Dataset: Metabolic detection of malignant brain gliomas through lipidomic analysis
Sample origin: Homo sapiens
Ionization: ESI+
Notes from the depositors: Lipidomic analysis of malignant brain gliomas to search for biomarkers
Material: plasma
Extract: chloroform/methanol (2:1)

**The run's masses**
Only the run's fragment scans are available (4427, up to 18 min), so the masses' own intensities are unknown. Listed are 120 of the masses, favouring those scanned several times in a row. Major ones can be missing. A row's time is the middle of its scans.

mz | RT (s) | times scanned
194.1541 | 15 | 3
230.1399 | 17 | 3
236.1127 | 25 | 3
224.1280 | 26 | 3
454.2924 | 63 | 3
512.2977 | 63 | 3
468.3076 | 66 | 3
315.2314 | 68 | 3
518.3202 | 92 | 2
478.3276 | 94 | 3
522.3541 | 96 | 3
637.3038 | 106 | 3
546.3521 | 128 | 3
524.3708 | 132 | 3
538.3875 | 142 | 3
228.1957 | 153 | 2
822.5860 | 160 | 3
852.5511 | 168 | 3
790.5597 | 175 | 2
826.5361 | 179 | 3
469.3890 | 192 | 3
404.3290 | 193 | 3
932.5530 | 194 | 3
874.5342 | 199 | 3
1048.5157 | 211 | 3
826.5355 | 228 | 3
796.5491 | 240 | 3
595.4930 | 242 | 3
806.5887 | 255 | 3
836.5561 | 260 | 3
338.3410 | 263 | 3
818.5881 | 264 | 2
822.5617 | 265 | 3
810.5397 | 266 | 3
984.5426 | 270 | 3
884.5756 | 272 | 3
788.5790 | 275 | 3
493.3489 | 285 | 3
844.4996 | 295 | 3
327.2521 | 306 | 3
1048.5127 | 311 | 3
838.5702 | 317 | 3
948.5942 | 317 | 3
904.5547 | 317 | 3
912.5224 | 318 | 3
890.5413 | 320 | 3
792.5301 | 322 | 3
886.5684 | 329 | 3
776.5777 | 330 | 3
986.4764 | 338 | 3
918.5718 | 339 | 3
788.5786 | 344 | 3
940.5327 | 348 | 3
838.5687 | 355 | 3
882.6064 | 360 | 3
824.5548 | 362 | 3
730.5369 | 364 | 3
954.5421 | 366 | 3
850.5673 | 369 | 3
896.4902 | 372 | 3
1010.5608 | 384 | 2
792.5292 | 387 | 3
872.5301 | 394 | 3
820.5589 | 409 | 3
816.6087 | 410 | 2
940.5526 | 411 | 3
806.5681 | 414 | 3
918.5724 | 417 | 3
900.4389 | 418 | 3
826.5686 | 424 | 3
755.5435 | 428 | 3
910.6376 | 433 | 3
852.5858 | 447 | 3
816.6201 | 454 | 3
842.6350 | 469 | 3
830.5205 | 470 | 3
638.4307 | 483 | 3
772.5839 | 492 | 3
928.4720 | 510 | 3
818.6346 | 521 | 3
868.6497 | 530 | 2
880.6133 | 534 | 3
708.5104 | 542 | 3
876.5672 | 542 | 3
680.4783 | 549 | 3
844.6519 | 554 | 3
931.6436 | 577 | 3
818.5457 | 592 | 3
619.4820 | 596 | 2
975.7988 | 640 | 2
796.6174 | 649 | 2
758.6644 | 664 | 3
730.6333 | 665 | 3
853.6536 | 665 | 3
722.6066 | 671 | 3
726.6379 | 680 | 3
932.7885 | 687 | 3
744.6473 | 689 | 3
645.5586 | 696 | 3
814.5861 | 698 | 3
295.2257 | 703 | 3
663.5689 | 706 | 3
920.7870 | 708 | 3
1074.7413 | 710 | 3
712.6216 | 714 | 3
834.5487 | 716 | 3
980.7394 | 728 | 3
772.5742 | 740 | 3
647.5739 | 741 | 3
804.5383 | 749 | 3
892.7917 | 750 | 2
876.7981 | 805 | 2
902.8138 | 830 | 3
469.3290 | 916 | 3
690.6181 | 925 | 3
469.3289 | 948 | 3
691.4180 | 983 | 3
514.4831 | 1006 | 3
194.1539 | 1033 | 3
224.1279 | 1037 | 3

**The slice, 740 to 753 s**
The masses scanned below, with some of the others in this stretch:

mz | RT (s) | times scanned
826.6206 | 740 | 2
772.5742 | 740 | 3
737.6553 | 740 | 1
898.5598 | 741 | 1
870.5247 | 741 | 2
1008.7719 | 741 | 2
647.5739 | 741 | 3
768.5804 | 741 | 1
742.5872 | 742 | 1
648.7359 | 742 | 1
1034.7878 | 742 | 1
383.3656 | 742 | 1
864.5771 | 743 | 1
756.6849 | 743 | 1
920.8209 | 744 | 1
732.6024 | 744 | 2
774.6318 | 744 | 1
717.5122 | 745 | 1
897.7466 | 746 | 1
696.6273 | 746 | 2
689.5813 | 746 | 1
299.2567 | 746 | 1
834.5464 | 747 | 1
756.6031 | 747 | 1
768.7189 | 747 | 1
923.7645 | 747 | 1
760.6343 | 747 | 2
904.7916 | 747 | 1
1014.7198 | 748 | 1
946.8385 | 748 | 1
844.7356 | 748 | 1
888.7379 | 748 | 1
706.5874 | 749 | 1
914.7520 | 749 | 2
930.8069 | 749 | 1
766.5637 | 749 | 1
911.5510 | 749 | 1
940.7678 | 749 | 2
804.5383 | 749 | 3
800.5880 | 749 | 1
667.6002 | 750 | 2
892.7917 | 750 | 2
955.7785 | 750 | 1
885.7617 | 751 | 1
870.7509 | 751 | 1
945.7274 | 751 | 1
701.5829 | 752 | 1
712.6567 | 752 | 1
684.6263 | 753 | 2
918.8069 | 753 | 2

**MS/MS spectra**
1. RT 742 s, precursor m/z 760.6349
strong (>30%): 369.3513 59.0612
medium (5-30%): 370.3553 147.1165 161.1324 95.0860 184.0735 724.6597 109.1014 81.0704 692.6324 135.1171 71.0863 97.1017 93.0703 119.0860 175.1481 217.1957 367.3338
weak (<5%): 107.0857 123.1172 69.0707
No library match. Formula: undetermined. Neutral losses: HCl to 724.6597. Small ions: 161.1324 C12H17+, 109.1014 C8H13+, 95.0860 C7H11+, 81.0704 C6H9+, 59.0612 C2H7N2+.

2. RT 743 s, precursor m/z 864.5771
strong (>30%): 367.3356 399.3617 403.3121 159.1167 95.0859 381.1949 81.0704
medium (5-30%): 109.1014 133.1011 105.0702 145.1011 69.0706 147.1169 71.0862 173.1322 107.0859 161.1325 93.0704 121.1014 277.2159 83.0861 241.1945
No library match. Formula: undetermined. Small ions: 159.1167 C12H15+, 133.1011 C10H13+, 109.1014 C8H13+, 95.0859 C7H11+, 81.0704 C6H9+.

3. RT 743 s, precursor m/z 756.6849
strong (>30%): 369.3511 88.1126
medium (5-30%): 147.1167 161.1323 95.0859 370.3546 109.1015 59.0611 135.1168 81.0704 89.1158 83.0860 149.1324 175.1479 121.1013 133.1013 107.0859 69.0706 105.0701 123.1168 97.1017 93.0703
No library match. Tentative formulas, best first: C49H90NO4+, score 0.71. Assuming C49H90NO4+: fragment formulas: 369.3511 C27H45+, 147.1167 C11H15+.

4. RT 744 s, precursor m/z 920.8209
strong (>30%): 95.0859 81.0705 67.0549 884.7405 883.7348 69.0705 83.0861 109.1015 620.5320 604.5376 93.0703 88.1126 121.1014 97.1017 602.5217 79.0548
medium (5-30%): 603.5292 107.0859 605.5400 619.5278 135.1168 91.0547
Tentative composition C57H108NO7+. The selected precursor is its M+2 isotope peak. Confidence 0.52.

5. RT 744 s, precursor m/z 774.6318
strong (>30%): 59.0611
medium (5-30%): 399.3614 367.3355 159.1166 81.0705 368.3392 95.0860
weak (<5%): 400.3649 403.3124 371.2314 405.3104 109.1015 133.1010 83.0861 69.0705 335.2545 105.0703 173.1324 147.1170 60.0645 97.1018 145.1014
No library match. Formula: undetermined. Small ions: 95.0860 C7H11+, 81.0705 C6H9+, 59.0611 C2H7N2+.

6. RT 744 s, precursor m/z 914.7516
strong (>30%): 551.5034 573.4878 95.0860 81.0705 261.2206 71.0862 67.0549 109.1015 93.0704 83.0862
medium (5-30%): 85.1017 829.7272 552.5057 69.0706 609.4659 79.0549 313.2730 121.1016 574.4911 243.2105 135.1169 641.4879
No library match. Formula: undetermined. Small ions: 109.1015 C8H13+, 95.0860 C7H11+, 81.0705 C6H9+, 71.0862 C5H11+, 67.0549 C5H7+.

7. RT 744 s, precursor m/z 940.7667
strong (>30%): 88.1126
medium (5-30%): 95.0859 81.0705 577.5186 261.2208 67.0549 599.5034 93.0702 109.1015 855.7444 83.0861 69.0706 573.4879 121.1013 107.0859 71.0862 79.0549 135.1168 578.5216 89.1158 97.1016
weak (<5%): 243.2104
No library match. Formula: undetermined. Small ions: 95.0859 C7H11+, 93.0702 C7H9+, 88.1126 C5H14N+, 81.0705 C6H9+, 67.0549 C5H7+.

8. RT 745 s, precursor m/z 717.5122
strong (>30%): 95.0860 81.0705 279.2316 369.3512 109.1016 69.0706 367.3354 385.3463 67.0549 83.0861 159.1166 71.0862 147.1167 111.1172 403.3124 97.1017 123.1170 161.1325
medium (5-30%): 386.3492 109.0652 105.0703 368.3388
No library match. Formula: undetermined. Small ions: 109.1016 C8H13+, 95.0860 C7H11+, 81.0705 C6H9+, 69.0706 C5H9+, 67.0549 C5H7+.

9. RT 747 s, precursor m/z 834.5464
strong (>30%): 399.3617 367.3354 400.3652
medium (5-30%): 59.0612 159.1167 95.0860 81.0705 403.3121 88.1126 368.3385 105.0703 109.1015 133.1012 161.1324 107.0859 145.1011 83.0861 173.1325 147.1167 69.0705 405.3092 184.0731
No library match. Formula: undetermined. Small ions: 159.1167 C12H15+, 95.0860 C7H11+, 88.1126 C5H14N+, 81.0705 C6H9+, 59.0612 C2H7N2+.

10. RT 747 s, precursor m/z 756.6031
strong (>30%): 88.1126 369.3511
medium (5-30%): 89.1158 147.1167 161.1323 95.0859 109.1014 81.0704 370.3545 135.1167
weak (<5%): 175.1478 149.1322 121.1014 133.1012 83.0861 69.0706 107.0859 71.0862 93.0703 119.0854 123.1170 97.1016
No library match. Formula: undetermined. Small ions: 147.1167 C11H15+, 109.1014 C8H13+, 95.0859 C7H11+, 88.1126 C5H14N+, 81.0704 C6H9+.

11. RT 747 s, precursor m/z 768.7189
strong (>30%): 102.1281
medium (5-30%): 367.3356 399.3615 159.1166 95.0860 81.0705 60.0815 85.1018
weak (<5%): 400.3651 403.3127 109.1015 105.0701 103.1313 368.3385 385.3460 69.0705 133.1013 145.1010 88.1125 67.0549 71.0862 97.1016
Assigned ions: 399.3615 C28H47O+, 367.3356 C27H43+. Tentative composition C51H94NO3+. Confidence 0.52.

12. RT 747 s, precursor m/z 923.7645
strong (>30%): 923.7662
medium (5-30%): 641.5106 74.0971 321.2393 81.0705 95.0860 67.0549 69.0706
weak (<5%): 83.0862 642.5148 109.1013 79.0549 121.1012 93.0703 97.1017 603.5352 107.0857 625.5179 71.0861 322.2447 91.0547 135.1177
Fragments: 641.5106 C39H70NaO5+, 321.2393 C18H34NaO3+, 81.0705 C6H9+. Tentative composition C57H104NaO7+.

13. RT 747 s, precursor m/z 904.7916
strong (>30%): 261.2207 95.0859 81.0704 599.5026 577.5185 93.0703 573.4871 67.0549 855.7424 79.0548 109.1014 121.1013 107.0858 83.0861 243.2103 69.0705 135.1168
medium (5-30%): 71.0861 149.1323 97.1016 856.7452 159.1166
Fragment formulas: 261.2207 C18H29O+, 95.0859 C7H11+. C56H106NO7+; most likely C56H102O7 as [M+NH4]+. No structure assigned. Confidence 0.83.

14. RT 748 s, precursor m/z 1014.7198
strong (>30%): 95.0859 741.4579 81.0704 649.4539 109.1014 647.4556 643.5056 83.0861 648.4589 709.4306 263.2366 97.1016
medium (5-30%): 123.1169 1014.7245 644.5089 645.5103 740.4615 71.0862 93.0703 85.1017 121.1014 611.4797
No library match. Formula: undetermined. Small ions: 109.1014 C8H13+, 97.1016 C7H13+, 95.0859 C7H11+, 83.0861 C6H11+, 81.0704 C6H9+.

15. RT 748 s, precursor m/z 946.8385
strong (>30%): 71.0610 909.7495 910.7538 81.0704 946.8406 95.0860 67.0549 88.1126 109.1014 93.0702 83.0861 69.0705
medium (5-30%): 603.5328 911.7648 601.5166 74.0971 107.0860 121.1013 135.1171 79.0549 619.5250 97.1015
Peaks explained: 109.1014 C8H13+, 95.0860 C7H11+, 81.0704 C6H9+, 67.0549 C5H7+. Tentative composition C59H112NO7+. Confidence 0.68.

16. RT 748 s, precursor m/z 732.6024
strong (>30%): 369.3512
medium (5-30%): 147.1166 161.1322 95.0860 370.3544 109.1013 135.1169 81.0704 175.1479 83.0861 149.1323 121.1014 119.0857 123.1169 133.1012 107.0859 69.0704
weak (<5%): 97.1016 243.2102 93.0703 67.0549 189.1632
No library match. Tentative formulas, best first: C41H82NO9+, score 0.16. Small ions: 135.1169 C10H15+, 109.1013 C8H13+, 95.0860 C7H11+, 83.0861 C6H11+, 81.0704 C6H9+.

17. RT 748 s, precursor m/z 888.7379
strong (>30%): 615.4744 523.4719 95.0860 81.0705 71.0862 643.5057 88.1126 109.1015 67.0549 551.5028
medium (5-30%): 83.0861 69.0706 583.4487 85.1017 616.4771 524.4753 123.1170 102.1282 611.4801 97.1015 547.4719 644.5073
Tentative composition C58H98NO5+. This ion alone may not settle the call. Confidence 0.58.

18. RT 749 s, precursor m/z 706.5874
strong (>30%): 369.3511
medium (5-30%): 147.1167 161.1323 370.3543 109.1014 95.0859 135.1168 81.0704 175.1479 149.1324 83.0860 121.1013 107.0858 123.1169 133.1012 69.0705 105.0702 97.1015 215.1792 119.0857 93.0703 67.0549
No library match. Formula: undetermined. Small ions: 147.1167 C11H15+, 135.1168 C10H15+, 109.1014 C8H13+, 95.0859 C7H11+, 81.0704 C6H9+.

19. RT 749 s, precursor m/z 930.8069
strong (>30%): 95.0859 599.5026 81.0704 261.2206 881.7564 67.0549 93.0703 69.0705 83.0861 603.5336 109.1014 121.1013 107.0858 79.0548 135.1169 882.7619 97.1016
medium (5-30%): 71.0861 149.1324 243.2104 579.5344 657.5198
Assigned ions: 599.5026 C39H67O4+, 95.0859 C7H11+. Tentative composition C58H108NO7+. Confidence 0.71.

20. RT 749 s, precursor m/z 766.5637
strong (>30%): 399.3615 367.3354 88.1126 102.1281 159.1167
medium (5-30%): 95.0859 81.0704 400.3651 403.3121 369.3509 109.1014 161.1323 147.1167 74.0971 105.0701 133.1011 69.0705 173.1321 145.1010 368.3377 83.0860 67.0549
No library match. Formula: undetermined. Small ions: 109.1014 C8H13+, 102.1281 C6H16N+, 95.0859 C7H11+, 88.1126 C5H14N+, 81.0704 C6H9+.

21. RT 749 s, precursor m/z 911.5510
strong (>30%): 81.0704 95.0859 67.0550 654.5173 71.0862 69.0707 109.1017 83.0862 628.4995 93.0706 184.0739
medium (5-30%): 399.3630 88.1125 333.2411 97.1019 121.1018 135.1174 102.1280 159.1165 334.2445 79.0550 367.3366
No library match. Formula: undetermined. Small ions: 95.0859 C7H11+, 81.0704 C6H9+, 71.0862 C5H11+, 69.0707 C5H9+, 67.0550 C5H7+.

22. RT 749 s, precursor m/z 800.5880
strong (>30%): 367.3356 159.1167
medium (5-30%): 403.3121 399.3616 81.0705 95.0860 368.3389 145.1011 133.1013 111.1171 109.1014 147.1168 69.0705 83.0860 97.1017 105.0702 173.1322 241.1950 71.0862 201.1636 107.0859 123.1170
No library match. Formula: undetermined. Small ions: 159.1167 C12H15+, 145.1011 C11H13+, 133.1013 C10H13+, 95.0860 C7H11+, 81.0705 C6H9+.

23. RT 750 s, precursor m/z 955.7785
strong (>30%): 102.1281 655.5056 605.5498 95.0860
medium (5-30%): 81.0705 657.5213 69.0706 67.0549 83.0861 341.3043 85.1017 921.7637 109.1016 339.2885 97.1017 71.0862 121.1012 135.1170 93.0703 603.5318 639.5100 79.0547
Tentative composition C61H104NaO6+. This ion alone may not settle the call. Confidence 0.78.

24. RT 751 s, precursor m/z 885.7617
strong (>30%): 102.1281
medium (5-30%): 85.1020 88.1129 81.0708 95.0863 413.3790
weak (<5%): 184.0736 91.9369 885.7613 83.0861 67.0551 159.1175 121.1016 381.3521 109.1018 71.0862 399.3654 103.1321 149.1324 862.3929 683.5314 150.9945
Tentative composition C55H101N2O6+. This ion alone may not settle the call. Confidence 0.76.

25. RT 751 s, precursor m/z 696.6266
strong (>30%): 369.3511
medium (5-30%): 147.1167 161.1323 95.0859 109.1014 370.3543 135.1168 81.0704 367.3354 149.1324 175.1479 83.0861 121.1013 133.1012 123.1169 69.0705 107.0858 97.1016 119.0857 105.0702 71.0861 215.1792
Fragments: 369.3511 C27H45+, 147.1167 C11H15+. C46H82NO3+; most likely C46H78O3 as [M+NH4]+. No structure assigned. Confidence 0.73.

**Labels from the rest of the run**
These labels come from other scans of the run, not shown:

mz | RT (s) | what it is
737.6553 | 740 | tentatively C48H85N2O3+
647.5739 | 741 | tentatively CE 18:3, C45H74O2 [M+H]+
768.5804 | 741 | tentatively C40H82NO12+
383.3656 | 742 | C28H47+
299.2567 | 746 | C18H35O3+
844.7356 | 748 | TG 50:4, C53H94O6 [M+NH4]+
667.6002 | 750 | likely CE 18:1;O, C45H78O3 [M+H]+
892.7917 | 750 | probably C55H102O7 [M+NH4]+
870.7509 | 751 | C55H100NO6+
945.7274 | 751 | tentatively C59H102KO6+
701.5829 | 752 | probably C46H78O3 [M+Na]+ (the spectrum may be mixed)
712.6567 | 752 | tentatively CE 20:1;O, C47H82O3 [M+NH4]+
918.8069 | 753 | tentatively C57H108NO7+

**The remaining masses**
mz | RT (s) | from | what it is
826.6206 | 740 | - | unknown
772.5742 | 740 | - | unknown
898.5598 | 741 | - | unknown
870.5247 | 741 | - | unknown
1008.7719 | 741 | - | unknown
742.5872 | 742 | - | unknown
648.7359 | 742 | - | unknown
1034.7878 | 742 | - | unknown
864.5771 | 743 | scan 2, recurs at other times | unknown (perhaps background, or a peak's tail)
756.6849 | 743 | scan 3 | unknown
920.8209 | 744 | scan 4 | perhaps an isotope peak of C57H108NO7+
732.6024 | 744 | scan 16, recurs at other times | unknown (perhaps background, or a peak's tail)
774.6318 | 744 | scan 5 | unknown
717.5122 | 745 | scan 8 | unknown
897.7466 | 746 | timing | probably [M+Na]+ of the molecule that gives 892.7917 (C55H102O7)
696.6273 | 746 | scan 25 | probably C46H78O3 [M+NH4]+
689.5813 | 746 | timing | probably [M+Na]+ of the molecule that gives 667.6002 (likely CE 18:1;O)
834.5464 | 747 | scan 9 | unknown
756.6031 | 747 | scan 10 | unknown
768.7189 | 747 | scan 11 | tentatively C51H94NO3+
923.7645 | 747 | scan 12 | tentatively C57H104NaO7+
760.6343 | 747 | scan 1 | unknown
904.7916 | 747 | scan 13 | probably C56H102O7 [M+NH4]+
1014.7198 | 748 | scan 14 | unknown
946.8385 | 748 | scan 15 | tentatively C59H112NO7+
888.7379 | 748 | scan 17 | tentatively C58H98NO5+
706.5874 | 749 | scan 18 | unknown
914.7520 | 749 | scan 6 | unknown
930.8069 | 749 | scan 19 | tentatively C58H108NO7+
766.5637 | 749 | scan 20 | unknown
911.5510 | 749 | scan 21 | unknown
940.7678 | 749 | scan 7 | unknown
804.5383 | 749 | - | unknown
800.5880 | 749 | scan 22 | unknown
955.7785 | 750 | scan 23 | tentatively C61H104NaO6+
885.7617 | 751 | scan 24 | tentatively C55H101N2O6+
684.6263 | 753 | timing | probably [M+NH4]+ of the molecule that gives 667.6002 (likely CE 18:1;O)

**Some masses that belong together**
- At 750 s, 3 masses probably come from one molecule, likely CE 18:1;O (C45H78O3): 667.6002 [M+H]+, 689.5813 [M+Na]+ and 684.6263 [M+NH4]+.
- At 750 s, 2 masses probably come from one molecule, C55H102O7: 892.7917 [M+NH4]+ and 897.7466 [M+Na]+.